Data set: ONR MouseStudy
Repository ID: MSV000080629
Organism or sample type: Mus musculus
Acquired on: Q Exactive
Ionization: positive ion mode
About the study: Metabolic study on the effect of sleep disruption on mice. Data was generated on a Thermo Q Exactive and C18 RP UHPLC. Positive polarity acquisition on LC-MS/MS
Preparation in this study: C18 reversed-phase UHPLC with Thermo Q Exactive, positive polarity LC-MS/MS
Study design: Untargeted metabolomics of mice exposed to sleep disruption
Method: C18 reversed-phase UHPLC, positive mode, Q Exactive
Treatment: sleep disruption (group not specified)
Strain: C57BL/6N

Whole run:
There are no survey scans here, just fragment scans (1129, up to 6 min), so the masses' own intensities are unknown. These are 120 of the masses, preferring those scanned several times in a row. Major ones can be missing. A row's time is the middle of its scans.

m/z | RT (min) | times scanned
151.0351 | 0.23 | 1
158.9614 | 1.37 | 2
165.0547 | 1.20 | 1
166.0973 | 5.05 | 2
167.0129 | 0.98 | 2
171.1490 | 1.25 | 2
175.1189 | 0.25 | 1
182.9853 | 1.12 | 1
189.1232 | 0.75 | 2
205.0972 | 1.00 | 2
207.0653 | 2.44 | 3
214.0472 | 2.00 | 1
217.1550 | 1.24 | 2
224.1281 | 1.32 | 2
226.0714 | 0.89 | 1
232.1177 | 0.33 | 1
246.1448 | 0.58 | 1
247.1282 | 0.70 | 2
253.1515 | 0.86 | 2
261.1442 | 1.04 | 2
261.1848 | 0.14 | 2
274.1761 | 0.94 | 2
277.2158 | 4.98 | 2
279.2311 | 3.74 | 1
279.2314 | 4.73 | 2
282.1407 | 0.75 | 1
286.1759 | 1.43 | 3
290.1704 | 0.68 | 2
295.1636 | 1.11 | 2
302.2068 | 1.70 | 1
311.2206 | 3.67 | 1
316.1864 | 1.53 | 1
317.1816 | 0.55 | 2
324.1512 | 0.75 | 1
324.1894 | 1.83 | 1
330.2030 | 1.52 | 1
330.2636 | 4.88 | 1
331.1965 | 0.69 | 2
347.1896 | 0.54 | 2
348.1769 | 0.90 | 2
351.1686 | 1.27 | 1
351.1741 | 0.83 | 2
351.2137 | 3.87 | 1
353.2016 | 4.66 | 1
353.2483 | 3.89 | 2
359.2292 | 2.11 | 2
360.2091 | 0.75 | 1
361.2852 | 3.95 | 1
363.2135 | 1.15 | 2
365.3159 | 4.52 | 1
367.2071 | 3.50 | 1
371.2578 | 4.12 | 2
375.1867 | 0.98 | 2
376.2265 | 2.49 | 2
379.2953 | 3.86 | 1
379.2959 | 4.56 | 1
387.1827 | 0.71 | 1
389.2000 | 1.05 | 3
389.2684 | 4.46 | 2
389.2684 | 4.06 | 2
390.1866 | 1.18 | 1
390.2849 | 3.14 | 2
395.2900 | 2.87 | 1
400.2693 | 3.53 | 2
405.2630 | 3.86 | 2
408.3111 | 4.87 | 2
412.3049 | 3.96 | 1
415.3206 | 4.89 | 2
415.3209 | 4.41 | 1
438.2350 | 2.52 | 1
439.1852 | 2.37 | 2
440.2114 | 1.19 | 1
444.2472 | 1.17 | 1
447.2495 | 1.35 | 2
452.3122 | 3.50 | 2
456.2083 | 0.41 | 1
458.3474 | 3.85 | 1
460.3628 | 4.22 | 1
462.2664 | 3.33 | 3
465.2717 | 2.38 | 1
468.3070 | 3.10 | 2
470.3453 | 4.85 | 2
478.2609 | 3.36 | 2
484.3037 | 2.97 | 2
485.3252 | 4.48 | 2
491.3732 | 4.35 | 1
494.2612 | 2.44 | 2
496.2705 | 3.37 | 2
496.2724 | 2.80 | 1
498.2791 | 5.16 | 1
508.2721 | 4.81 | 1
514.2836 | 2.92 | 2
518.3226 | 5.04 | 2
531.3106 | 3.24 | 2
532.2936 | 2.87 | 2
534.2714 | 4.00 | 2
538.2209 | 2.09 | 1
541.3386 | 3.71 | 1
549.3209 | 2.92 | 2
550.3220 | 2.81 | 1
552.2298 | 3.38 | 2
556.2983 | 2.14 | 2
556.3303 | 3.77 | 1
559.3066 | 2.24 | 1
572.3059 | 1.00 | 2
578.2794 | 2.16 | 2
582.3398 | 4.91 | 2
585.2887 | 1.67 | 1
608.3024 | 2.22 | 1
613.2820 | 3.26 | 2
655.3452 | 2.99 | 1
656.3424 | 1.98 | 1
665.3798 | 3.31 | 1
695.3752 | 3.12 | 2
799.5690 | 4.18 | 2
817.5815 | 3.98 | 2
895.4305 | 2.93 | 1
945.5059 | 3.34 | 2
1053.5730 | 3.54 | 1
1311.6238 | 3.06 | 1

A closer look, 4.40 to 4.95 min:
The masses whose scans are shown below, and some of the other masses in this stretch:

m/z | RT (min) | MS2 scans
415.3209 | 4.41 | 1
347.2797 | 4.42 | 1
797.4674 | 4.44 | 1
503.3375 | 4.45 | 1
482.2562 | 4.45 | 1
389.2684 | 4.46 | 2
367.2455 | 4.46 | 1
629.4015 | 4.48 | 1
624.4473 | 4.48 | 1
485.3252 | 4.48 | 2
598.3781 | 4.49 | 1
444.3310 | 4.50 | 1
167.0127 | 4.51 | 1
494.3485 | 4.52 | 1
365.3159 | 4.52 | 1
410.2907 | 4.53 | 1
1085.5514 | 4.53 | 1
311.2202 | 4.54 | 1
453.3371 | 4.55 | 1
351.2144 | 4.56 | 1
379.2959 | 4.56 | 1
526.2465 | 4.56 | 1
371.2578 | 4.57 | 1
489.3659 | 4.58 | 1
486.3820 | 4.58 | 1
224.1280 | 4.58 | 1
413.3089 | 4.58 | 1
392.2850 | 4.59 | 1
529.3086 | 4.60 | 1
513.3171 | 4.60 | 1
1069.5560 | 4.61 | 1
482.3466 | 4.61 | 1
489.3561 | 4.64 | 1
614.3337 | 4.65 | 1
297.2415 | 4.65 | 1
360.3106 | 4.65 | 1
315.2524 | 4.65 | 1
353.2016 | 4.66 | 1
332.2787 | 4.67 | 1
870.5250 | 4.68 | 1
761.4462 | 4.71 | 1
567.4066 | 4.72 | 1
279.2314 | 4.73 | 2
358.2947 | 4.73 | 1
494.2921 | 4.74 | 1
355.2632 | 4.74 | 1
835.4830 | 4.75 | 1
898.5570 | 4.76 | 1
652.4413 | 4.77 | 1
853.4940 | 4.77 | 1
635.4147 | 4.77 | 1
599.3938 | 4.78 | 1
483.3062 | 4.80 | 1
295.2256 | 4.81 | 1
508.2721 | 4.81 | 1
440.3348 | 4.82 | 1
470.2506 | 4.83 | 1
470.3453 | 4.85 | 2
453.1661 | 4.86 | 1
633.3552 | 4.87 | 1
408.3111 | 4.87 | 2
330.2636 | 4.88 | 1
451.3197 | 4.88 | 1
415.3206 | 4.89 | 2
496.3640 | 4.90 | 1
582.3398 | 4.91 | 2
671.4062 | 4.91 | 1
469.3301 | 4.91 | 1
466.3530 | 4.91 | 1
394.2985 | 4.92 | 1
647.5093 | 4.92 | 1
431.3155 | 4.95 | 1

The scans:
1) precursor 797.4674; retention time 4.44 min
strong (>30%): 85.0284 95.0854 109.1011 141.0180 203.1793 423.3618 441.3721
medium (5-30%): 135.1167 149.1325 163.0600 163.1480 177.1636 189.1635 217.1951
[M+H]+ of C42H68O14; a weak lead is Soyasaponin III, CC1(C)CC(O)C2(C)CCC3(C)C(=CCC4C5(C)CCC(OC6OC(C(=O)O)C(O)C(O)C6OC6OC(CO)C(O)C(O)C6O)C(C)(CO)C5CCC43C)C2C1 or something close to it.
Assigned peaks: 441.3721 = C30H49O2+; 423.3618 = C30H47O+; 217.1951 = C16H25+; 203.1793 = C15H23+; 189.1635 = C14H21+; 177.1636 = C13H21+; 163.1480 = C12H19+; 163.0600 = C6H11O5+; 149.1325 = C11H17+; 141.0180 = C6H5O4+; 135.1167 = C10H15+; 109.1011 = C8H13+; 95.0854 = C7H11+; 85.0284 = C4H5O2+
Candidates for C42H68O14 [M+H]+, with the chance of each: Soyasaponin III, CC1(C)CC(O)C2(C)CCC3(C)C(=CCC4C5(C)CCC(OC6OC(C(=O)O)C(O)C(O)C6OC6OC(CO)C(O)C(O)C6O)C(C)(CO)C5CCC43C)C2C1, p=0.29; something else, p=0.71

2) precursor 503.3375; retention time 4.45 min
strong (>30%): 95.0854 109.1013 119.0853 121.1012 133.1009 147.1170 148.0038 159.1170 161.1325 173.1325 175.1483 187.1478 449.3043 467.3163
Ion C30H47O6+, likely [M+H]+ of C30H46O6; structure open.
Assigned peaks: 467.3163 = C30H43O4+ loss of 2 H2O; 449.3043 = C30H41O3+ loss of 3 H2O; 187.1478 = C14H19+; 175.1483 = C13H19+; 173.1325 = C13H17+; 161.1325 = C12H17+; 159.1170 = C12H15+; 147.1170 = C11H15+; 133.1009 = C10H13+; 121.1012 = C9H13+; 119.0853 = C9H11+; 109.1013 = C8H13+; 95.0854 = C7H11+

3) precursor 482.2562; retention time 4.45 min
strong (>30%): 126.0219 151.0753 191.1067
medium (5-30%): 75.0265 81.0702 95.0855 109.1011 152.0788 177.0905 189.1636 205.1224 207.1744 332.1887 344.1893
Ion C25H40NO6S+, likely [M+H]+ of C25H39NO6S; structure open.
Assigned peaks: 344.1893 = C17H30NO4S+; 332.1887 = C16H30NO4S+; 207.1744 = C14H23O+; 205.1224 = C13H17O2+; 191.1067 = C12H15O2+; 189.1636 = C14H21+; 177.0905 = C11H13O2+; 151.0753 = C9H11O2+; 126.0219 = C2H8NO3S+; 109.1011 = C8H13+; 95.0855 = C7H11+; 81.0702 = C6H9+; 75.0265 = C3H7S+
Candidates for C25H39NO6S [M+H]+, with the chance of each: CC(=CCCC1(C)CCc2cc(O)c(C)c(C)c2O1)CCCC(C)C(=O)NCCS(=O)(=O)O (in silico), p=0.15; something else, p=0.85

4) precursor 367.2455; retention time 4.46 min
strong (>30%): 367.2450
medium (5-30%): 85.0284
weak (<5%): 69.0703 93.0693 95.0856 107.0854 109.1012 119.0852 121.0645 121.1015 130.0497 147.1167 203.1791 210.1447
Best ion formula, uncertain: C19H36NaO5+. This scan alone may not settle the call.
Assigned peaks: 367.2450 = precursor; 147.1167 = C11H15+; 121.1015 = C9H13+; 121.0645 = C8H9O+; 119.0852 = C9H11+; 109.1012 = C8H13+; 107.0854 = C8H11+; 95.0856 = C7H11+; 93.0693 = C7H9+; 85.0284 = C4H5O2+; 69.0703 = C5H9+
Candidates for C19H36O5 [M+Na]+, with the chance of each: bempedoic acid, CC(C)(CCCCCC(O)CCCCCC(C)(C)C(=O)O)C(=O)O, p=0.18; something else, p=0.82

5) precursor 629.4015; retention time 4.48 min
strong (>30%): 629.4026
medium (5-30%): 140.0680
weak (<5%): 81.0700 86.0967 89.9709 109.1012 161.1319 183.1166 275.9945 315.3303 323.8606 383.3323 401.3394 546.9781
Composition C35H58NaO8+; not identified further. Another ion of the same compound would help confirm this.

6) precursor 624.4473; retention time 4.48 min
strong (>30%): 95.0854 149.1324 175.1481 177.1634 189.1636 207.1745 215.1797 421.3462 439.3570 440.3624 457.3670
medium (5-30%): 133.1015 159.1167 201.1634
Ion C35H62NO8+, likely [M+NH4]+ of C35H58O8; structure open. Class: Prenol lipids.
Assigned peaks: 457.3670 = C30H49O3+; 215.1797 = C16H23+; 207.1745 = C14H23O+; 201.1634 = C15H21+; 189.1636 = C14H21+; 177.1634 = C13H21+; 175.1481 = C13H19+; 159.1167 = C12H15+; 149.1324 = C11H17+; 133.1015 = C10H13+; 95.0854 = C7H11+
Candidates for C35H58O8 [M+NH4]+, with the chance of each: CC1(C)CC2C3=CCC4C5(C)CCC(O)C(C)(CO)C5CCC4(C)C3(C)CCC2(C)C(OC2OCC(O)C(O)C2O)C1O, p=0.13; CC1(C)CC2C3=CCC4C5(C)CCC(O)C(C)(CO)C5CCC4(C)C3(C)CCC2(C)C(O)C1OC1OCC(O)C(O)C1O, p=0.05; something else, p=0.82

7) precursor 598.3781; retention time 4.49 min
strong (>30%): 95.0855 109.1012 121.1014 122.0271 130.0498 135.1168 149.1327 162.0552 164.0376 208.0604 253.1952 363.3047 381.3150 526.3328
Best ion formula, uncertain: C32H56NO7S+.
Assigned peaks: 526.3328 = C32H48NO3S+; 381.3150 = C27H41O+; 253.1952 = C19H25+; 208.0604 = C10H10NO4+; 164.0376 = C5H10NO3S+; 162.0552 = C9H8NO2+; 149.1327 = C11H17+; 135.1168 = C10H15+; 130.0498 = C5H8NO3+; 122.0271 = C3H8NO2S+; 121.1014 = C9H13+; 109.1012 = C8H13+; 95.0855 = C7H11+

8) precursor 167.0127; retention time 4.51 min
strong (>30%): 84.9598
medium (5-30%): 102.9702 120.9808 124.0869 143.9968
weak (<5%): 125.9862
Likely calcium adduct ion: CaC5H7N2O2+.

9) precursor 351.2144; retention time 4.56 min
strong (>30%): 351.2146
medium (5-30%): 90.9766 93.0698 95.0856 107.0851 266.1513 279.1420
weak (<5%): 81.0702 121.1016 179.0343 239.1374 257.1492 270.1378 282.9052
Composition C20H31O5+; not identified further. This scan alone may not settle the call.

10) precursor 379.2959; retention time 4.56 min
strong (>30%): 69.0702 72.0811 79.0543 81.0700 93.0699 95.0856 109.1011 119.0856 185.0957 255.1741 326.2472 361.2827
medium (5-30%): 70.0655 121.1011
Ion C22H39N2O3+, likely [M+H]+ of C22H38N2O3; structure open.
Assigned peaks: 326.2472 = C22H32NO+ loss of 2 H2O + NH3; 185.0957 = C13H13O+; 121.1011 = C9H13+; 119.0856 = C9H11+; 109.1011 = C8H13+; 95.0856 = C7H11+; 93.0699 = C7H9+; 81.0700 = C6H9+; 79.0543 = C6H7+; 72.0811 = C4H10N+; 70.0655 = C4H8N+; 69.0702 = C5H9+

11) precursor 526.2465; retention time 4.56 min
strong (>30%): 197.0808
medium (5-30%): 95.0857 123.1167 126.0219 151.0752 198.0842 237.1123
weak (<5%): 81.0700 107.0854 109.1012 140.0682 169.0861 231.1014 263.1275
Best ion formula, uncertain: C26H40NO8S+. This scan alone may not settle the call.
Assigned peaks: 237.1123 = C13H17O4+; 231.1014 = C14H15O3+; 197.0808 = C10H13O4+; 169.0861 = C9H13O3+; 151.0752 = C9H11O2+; 126.0219 = C2H8NO3S+; 123.1167 = C9H15+; 107.0854 = C8H11+; 95.0857 = C7H11+; 81.0700 = C6H9+
Candidates for C26H39NO8S [M+H]+, with the chance of each: COc1c(O)c(C)c(CC=C(C)CCC=C(C)CCC=C(C)C(=O)NCCS(=O)(=O)O)c(O)c1OC (in silico), p=0.10; something else, p=0.90

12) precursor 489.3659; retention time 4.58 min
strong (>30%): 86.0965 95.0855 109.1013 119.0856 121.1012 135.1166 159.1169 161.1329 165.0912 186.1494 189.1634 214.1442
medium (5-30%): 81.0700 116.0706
Small ions: 161.1329 C12H17+, 159.1169 C12H15+, 135.1166 C10H15+, 121.1012 C9H13+, 119.0856 C9H11+, 116.0706 C5H10NO2+, 109.1013 C8H13+, 95.0855 C7H11+, 86.0965 C5H12N+, 81.0700 C6H9+. Ranked ion formulas (unconfirmed): C29H49N2O4+ 0.12. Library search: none.

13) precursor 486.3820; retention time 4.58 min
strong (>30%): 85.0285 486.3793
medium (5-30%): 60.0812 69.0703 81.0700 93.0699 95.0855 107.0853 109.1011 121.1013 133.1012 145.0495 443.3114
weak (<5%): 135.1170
Ion C27H52NO6+, likely [M+H]+ of C27H51NO6; structure open. Class: Fatty Acyls.
Assigned peaks: 486.3793 = precursor; 145.0495 = C6H9O4+; 135.1170 = C10H15+; 133.1012 = C10H13+; 121.1013 = C9H13+; 109.1011 = C8H13+; 107.0853 = C8H11+; 95.0855 = C7H11+; 93.0699 = C7H9+; 85.0285 = C4H5O2+; 81.0700 = C6H9+; 69.0703 = C5H9+; 60.0812 = C3H10N+
Candidates for C27H51NO6 [M+H]+, with the chance of each: CCCCC(CC)CC=CC(O)(CC)CC(CC)C(O)CC(=O)OC(CC(=O)[O-])C[N+](C)(C)C (in silico), p=0.04; something else, p=0.96

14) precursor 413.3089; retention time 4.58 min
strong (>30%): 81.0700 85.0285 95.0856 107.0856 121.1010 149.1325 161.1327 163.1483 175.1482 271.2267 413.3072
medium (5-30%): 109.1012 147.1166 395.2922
Best ion formula, uncertain: C23H42NO5+. The selected precursor is its M+1 isotope peak.

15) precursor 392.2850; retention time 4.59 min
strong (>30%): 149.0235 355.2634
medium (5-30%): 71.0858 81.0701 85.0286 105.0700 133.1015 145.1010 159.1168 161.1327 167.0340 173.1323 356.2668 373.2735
Best ion formula, uncertain: C24H39O4+. The selected precursor is its M+1 isotope peak.

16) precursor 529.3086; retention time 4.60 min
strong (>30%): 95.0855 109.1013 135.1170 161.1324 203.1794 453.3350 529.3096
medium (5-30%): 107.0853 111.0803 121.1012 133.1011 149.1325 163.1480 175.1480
Small ions: 163.1480 C12H19+, 161.1324 C12H17+, 149.1325 C11H17+, 135.1170 C10H15+, 133.1011 C10H13+, 121.1012 C9H13+, 109.1013 C8H13+, 107.0853 C8H11+, 95.0855 C7H11+. Ranked ion formulas (unconfirmed): C30H45N2O4S+ 0.22. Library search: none.

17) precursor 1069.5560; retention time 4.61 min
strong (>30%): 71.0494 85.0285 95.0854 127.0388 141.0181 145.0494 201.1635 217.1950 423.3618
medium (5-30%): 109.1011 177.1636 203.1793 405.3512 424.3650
Likely Soyasaponin bg, CC1=C(O)C(=O)CC(OC2CC(C)(C)CC3C4=CCC5C6(C)CCC(OC7OC(C(=O)O)C(O)C(O)C7OC7OC(CO)C(O)C(O)C7OC7OC(C)C(O)C(O)C7O)C(C)(CO)C6CCC5(C)C4(C)CCC23C)O1 or a close isomer (C54H84O21, [M+H]+).
Assigned peaks: 423.3618 = C30H47O+; 405.3512 = C30H45+; 217.1950 = C16H25+; 203.1793 = C15H23+; 201.1635 = C15H21+; 177.1636 = C13H21+; 145.0494 = C6H9O4+; 141.0181 = C6H5O4+; 127.0388 = C6H7O3+; 109.1011 = C8H13+; 95.0854 = C7H11+; 85.0285 = C4H5O2+; 71.0494 = C4H7O+
Candidates, with the chance of each: Soyasaponin bg, CC1=C(O)C(=O)CC(OC2CC(C)(C)CC3C4=CCC5C6(C)CCC(OC7OC(C(=O)O)C(O)C(O)C7OC7OC(CO)C(O)C(O)C7OC7OC(C)C(O)C(O)C7O)C(C)(CO)C6CCC5(C)C4(C)CCC23C)O1 as [M+H]+, p=0.21; Primulic acid, CC1OC(OC2C(OC3CCC4(C)C(CCC5(C)C4CC=C4C6CC(C)(C)CCC6(CO)C(O)CC45C)C3(C)C)OC(C(=O)O)C(OC3OC(COC4OC(CO)C(O)C(O)C4O)C(O)C(O)C3O)C2O)C(O)C(O)C1O as [M+H-2H2O]+, p=0.03; something else, p=0.76

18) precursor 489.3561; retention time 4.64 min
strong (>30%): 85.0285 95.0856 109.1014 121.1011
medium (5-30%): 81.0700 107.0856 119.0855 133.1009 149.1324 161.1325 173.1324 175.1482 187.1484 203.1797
Ion C30H49O5+, likely [M+H]+ of C30H48O5; structure open.
Assigned peaks: 203.1797 = C15H23+; 187.1484 = C14H19+; 175.1482 = C13H19+; 173.1324 = C13H17+; 161.1325 = C12H17+; 149.1324 = C11H17+; 133.1009 = C10H13+; 121.1011 = C9H13+; 119.0855 = C9H11+; 109.1014 = C8H13+; 107.0856 = C8H11+; 95.0856 = C7H11+; 85.0285 = C4H5O2+; 81.0700 = C6H9+

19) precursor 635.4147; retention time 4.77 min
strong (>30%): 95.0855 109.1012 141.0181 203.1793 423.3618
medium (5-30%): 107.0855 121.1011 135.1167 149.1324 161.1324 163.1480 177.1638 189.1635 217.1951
Ion C36H59O9+, likely [M+H]+ of C36H58O9; structure open.
Assigned peaks: 423.3618 = C30H47O+; 217.1951 = C16H25+; 203.1793 = C15H23+; 189.1635 = C14H21+; 177.1638 = C13H21+; 163.1480 = C12H19+; 161.1324 = C12H17+; 149.1324 = C11H17+; 141.0181 = C6H5O4+; 135.1167 = C10H15+; 121.1011 = C9H13+; 109.1012 = C8H13+; 107.0855 = C8H11+; 95.0855 = C7H11+
Candidates for C36H58O9 [M+H]+, with the chance of each: soyasapogenol B 3-O-beta-glucuronide, CC1(C)CC(O)C2(C)CCC3(C)C(=CCC4C5(C)CCC(OC6OC(C(=O)O)C(O)C(O)C6O)C(C)(CO)C5CCC43C)C2C1, p=0.17; something else, p=0.83

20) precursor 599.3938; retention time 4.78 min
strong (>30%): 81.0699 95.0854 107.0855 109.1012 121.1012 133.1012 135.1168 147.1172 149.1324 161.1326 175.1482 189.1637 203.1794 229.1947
Elutes with scan 19, and the two masses fit one molecule, C36H58O9, as [M+H]+ there and [M+H-2H2O]+ here. [M+H-2H2O]+ of C36H58O9; a weak lead is soyasapogenol B 3-O-beta-glucuronide, CC1(C)CC(O)C2(C)CCC3(C)C(=CCC4C5(C)CCC(OC6OC(C(=O)O)C(O)C(O)C6O)C(C)(CO)C5CCC43C)C2C1 or something close to it.
Assigned peaks: 229.1947 = C17H25+; 203.1794 = C15H23+; 189.1637 = C14H21+; 175.1482 = C13H19+; 161.1326 = C12H17+; 149.1324 = C11H17+; 147.1172 = C11H15+; 135.1168 = C10H15+; 133.1012 = C10H13+; 121.1012 = C9H13+; 109.1012 = C8H13+; 107.0855 = C8H11+; 95.0854 = C7H11+; 81.0699 = C6H9+
Candidates for C36H58O9 [M+H-2H2O]+, with the chance of each: soyasapogenol B 3-O-beta-glucuronide, CC1(C)CC(O)C2(C)CCC3(C)C(=CCC4C5(C)CCC(OC6OC(C(=O)O)C(O)C(O)C6O)C(C)(CO)C5CCC43C)C2C1, p=0.24; something else, p=0.76

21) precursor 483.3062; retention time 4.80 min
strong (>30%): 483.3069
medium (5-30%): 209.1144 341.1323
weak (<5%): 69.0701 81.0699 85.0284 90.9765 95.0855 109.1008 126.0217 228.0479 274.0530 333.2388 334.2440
Ion C28H44NaO5+, likely [M+Na]+ of C28H44O5; structure open. This scan alone may not settle the call.
Assigned peaks: 483.3069 = precursor; 333.2388 = C19H34NaO3+; 209.1144 = C10H18NaO3+; 109.1008 = C8H13+; 95.0855 = C7H11+; 85.0284 = C4H5O2+; 81.0699 = C6H9+; 69.0701 = C5H9+

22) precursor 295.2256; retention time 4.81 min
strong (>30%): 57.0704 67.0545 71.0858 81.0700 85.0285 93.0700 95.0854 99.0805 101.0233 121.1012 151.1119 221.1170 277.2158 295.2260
Ion C18H31O3+, likely [M+H]+ of C18H30O3; structure open. Class: Fatty Acyls. This scan alone may not settle the call.
Assigned peaks: 295.2260 = precursor; 277.2158 = C18H29O2+ loss of H2O; 151.1119 = C10H15O+; 121.1012 = C9H13+; 101.0233 = C4H5O3+; 99.0805 = C6H11O+; 95.0854 = C7H11+; 93.0700 = C7H9+; 85.0285 = C4H5O2+; 81.0700 = C6H9+; 71.0858 = C5H11+; 67.0545 = C5H7+; 57.0704 = C4H9+

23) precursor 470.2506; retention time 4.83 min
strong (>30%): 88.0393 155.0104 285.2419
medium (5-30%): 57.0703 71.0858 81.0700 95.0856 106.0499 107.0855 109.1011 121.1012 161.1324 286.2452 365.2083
Likely the lipid LPS 14:0 (C20H40NO9P, [M+H]+).
Assigned peaks: 365.2083 = C17H34O6P+; 285.2419 = C17H33O3+; 161.1324 = C12H17+; 155.0104 = C3H8O5P+; 121.1012 = C9H13+; 109.1011 = C8H13+; 107.0855 = C8H11+; 106.0499 = C3H8NO3+; 95.0856 = C7H11+; 88.0393 = C3H6NO2+; 81.0700 = C6H9+; 71.0858 = C5H11+; 57.0703 = C4H9+

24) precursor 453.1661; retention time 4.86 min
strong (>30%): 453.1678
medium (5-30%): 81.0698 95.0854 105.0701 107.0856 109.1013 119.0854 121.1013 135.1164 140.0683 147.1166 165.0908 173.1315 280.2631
Small ions: 173.1315 C13H17+, 147.1166 C11H15+, 135.1164 C10H15+, 121.1013 C9H13+, 119.0854 C9H11+, 109.1013 C8H13+, 107.0856 C8H11+, 105.0701 C8H9+, 95.0854 C7H11+, 81.0698 C6H9+. No confident formula. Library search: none.

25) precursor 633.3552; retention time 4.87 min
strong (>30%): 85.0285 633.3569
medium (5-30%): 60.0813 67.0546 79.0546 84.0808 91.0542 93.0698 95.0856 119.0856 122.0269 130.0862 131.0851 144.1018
Small ions: 131.0851 C10H11+, 130.0862 C6H12NO2+, 119.0856 C9H11+, 95.0856 C7H11+, 93.0698 C7H9+, 91.0542 C7H7+, 85.0285 C4H5O2+, 84.0808 C5H10N+, 79.0546 C6H7+, 67.0546 C5H7+, 60.0813 C3H10N+. No confident formula. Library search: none.

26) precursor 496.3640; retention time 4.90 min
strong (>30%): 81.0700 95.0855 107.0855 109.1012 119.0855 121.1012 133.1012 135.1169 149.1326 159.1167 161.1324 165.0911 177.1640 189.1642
Best ion formula, uncertain: C28H50NO6+.
Assigned peaks: 189.1642 = C14H21+; 177.1640 = C13H21+; 165.0911 = C10H13O2+; 161.1324 = C12H17+; 159.1167 = C12H15+; 149.1326 = C11H17+; 135.1169 = C10H15+; 133.1012 = C10H13+; 121.1012 = C9H13+; 119.0855 = C9H11+; 109.1012 = C8H13+; 107.0855 = C8H11+; 95.0855 = C7H11+; 81.0700 = C6H9+

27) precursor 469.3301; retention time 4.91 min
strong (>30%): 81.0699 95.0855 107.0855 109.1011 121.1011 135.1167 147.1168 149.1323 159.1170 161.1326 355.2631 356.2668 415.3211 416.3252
Small ions: 161.1326 C12H17+, 159.1170 C12H15+, 149.1323 C11H17+, 147.1168 C11H15+, 135.1167 C10H15+, 121.1011 C9H13+, 109.1011 C8H13+, 107.0855 C8H11+, 95.0855 C7H11+, 81.0699 C6H9+. No confident formula. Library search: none.

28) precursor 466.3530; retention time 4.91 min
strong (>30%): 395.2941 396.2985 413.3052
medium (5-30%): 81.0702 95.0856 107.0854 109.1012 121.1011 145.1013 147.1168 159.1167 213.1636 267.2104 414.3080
Ion C27H48NO5+, likely [M+NH4]+ of C27H44O5; structure open.
Assigned peaks: 413.3052 = C27H41O3+ loss of 2 H2O + NH3; 395.2941 = C27H39O2+; 213.1636 = C16H21+; 159.1167 = C12H15+; 147.1168 = C11H15+; 145.1013 = C11H13+; 121.1011 = C9H13+; 109.1012 = C8H13+; 107.0854 = C8H11+; 95.0856 = C7H11+; 81.0702 = C6H9+
Candidates for C27H44O5 [M+NH4]+, with the chance of each: CC(=CCCC(C)C1CCC2C3C(O)CC4CC(O)CCC4(C)C3CC(O)C12C)C(=O)O, p=0.16; C=CCC1C(O)C2C(CC(O)C3(C)C(C(C)CCC(=O)O)CCC23)C2(C)CCC(O)CC12, p=0.07; something else, p=0.77

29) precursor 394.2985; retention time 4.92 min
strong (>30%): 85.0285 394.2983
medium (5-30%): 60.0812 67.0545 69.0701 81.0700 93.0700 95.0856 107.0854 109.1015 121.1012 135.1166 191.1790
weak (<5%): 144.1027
Small ions: 135.1166 C10H15+, 121.1012 C9H13+, 109.1015 C8H13+, 107.0854 C8H11+, 95.0856 C7H11+, 93.0700 C7H9+, 85.0285 C4H5O2+, 81.0700 C6H9+, 69.0701 C5H9+, 67.0545 C5H7+, 60.0812 C3H10N+. Ranked ion formulas (unconfirmed): C20H44NO4S+ 0.21. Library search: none.

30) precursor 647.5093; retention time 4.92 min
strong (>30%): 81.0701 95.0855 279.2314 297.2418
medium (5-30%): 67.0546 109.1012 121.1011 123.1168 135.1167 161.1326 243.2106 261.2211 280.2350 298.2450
Best ion formula, uncertain: C36H71O9+. Another ion of the same compound would help confirm this.
Assigned peaks: 297.2418 = C18H33O3+; 279.2314 = C18H31O2+; 261.2211 = C18H29O+; 243.2106 = C18H27+; 161.1326 = C12H17+; 135.1167 = C10H15+; 123.1168 = C9H15+; 121.1011 = C9H13+; 109.1012 = C8H13+; 95.0855 = C7H11+; 81.0701 = C6H9+; 67.0546 = C5H7+

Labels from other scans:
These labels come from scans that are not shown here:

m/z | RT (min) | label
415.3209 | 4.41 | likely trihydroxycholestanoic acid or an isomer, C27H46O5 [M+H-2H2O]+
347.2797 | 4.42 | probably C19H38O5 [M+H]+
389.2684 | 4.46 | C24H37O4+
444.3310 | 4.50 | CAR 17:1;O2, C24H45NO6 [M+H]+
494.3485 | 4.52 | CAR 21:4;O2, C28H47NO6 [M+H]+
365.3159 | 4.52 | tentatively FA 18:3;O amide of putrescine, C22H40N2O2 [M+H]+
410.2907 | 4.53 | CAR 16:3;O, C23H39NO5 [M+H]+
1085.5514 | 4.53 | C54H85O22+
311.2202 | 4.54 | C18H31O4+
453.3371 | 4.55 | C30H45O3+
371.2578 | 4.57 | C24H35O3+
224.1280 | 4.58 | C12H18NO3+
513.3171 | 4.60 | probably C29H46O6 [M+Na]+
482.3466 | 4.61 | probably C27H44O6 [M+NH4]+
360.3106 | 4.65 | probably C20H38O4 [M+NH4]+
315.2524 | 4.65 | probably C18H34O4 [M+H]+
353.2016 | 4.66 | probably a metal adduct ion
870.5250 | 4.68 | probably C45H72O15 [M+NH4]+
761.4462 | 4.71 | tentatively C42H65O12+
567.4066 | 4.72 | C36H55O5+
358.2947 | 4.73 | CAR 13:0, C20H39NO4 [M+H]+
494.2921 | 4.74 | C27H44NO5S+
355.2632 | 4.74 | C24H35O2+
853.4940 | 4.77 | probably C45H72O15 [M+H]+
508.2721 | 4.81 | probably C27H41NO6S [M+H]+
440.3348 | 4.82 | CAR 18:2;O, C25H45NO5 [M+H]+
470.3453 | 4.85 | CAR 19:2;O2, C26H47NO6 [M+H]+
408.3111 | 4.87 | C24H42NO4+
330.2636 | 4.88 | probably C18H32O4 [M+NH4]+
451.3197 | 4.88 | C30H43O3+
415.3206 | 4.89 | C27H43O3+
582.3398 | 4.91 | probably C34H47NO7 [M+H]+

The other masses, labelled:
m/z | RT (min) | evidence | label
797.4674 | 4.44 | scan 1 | tentatively Soyasaponin III or an isomer, C42H68O14 [M+H]+
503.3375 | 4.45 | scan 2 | probably C30H46O6 [M+H]+
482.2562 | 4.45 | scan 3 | probably C25H39NO6S [M+H]+
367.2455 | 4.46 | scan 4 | tentatively C19H36NaO5+
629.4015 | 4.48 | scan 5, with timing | probably [M+Na]+ of the molecule that gives 624.4473 (C35H58O8)
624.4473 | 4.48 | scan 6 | probably C35H58O8 [M+NH4]+
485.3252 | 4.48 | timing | probably [M+H-H2O]+ of the molecule that gives 503.3375 (C30H46O6)
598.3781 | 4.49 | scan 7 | tentatively C32H56NO7S+
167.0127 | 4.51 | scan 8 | probably a calcium adduct ion
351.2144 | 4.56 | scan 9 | probably C20H31O5+
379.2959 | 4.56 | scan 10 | probably C22H38N2O3 [M+H]+
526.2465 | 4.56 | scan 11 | tentatively C26H40NO8S+
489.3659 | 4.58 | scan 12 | no label
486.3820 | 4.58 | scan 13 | probably C27H51NO6 [M+H]+
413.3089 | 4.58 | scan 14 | perhaps an isotope peak of C23H42NO5+
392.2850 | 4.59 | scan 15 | perhaps an isotope peak of C24H39O4+
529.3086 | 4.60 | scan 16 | no label
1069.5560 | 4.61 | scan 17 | likely Soyasaponin bg or an isomer, C54H84O21 [M+H]+
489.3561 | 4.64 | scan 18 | probably C30H48O5 [M+H]+
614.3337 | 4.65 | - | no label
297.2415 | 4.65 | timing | probably [M+H-H2O]+ of the molecule that gives 315.2524 (C18H34O4)
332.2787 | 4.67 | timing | probably [M+NH4]+ of the molecule that gives 315.2524 (C18H34O4)
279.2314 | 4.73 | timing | probably [M+H-2H2O]+ of the molecule that gives 315.2524 (C18H34O4)
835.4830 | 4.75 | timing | probably [M+H-H2O]+ of the molecule that gives 853.4940 (C45H72O15)
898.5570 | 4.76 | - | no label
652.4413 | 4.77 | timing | probably [M+NH4]+ of the molecule that gives 599.3938 (tentatively soyasapogenol B 3-O-beta-glucuronide or an isomer)
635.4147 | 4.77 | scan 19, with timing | probably [M+H]+ of the molecule that gives 599.3938 (tentatively soyasapogenol B 3-O-beta-glucuronide or an isomer)
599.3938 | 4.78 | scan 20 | tentatively soyasapogenol B 3-O-beta-glucuronide or an isomer, C36H58O9 [M+H-2H2O]+
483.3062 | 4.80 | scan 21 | probably C28H44O5 [M+Na]+
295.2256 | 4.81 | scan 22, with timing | probably [M+H-H2O]+ of the molecule that gives 330.2636 (C18H32O4)
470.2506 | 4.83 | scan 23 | likely LPS 14:0, C20H40NO9P [M+H]+
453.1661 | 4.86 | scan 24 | no label
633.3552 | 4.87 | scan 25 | no label
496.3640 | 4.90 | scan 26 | tentatively C28H50NO6+
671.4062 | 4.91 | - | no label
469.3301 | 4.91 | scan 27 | no label
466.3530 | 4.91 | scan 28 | probably C27H44O5 [M+NH4]+
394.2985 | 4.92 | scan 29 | no label
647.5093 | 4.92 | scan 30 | tentatively C36H71O9+
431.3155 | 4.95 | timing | probably [M+H-H2O]+ of the molecule that gives 466.3530 (C27H44O5)

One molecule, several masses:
- At 4.45 min, 2 masses probably come from one molecule, C30H46O6: 503.3375 [M+H]+ and 485.3252 [M+H-H2O]+.
- At 4.48 min, 2 masses probably come from one molecule, C35H58O8: 624.4473 [M+NH4]+ and 629.4015 [M+Na]+.
- At 4.65 min, 4 masses probably come from one molecule, C18H34O4: 315.2524 [M+H]+, 332.2787 [M+NH4]+, 297.2415 [M+H-H2O]+ and 279.2314 [M+H-2H2O]+.
- At 4.77 min, 2 masses probably come from one molecule, C45H72O15: 853.4940 [M+H]+ and 835.4830 [M+H-H2O]+.
- At 4.78 min, 3 masses probably come from one molecule, tentatively soyasapogenol B 3-O-beta-glucuronide or an isomer (C36H58O9): 599.3938 [M+H-2H2O]+, 635.4147 [M+H]+ and 652.4413 [M+NH4]+.
- At 4.88 min, 2 masses probably come from one molecule, C18H32O4: 330.2636 [M+NH4]+ and 295.2256 [M+H-H2O]+.
- At 4.91 min, 2 masses probably come from one molecule, C27H44O5: 466.3530 [M+NH4]+ and 431.3155 [M+H-H2O]+.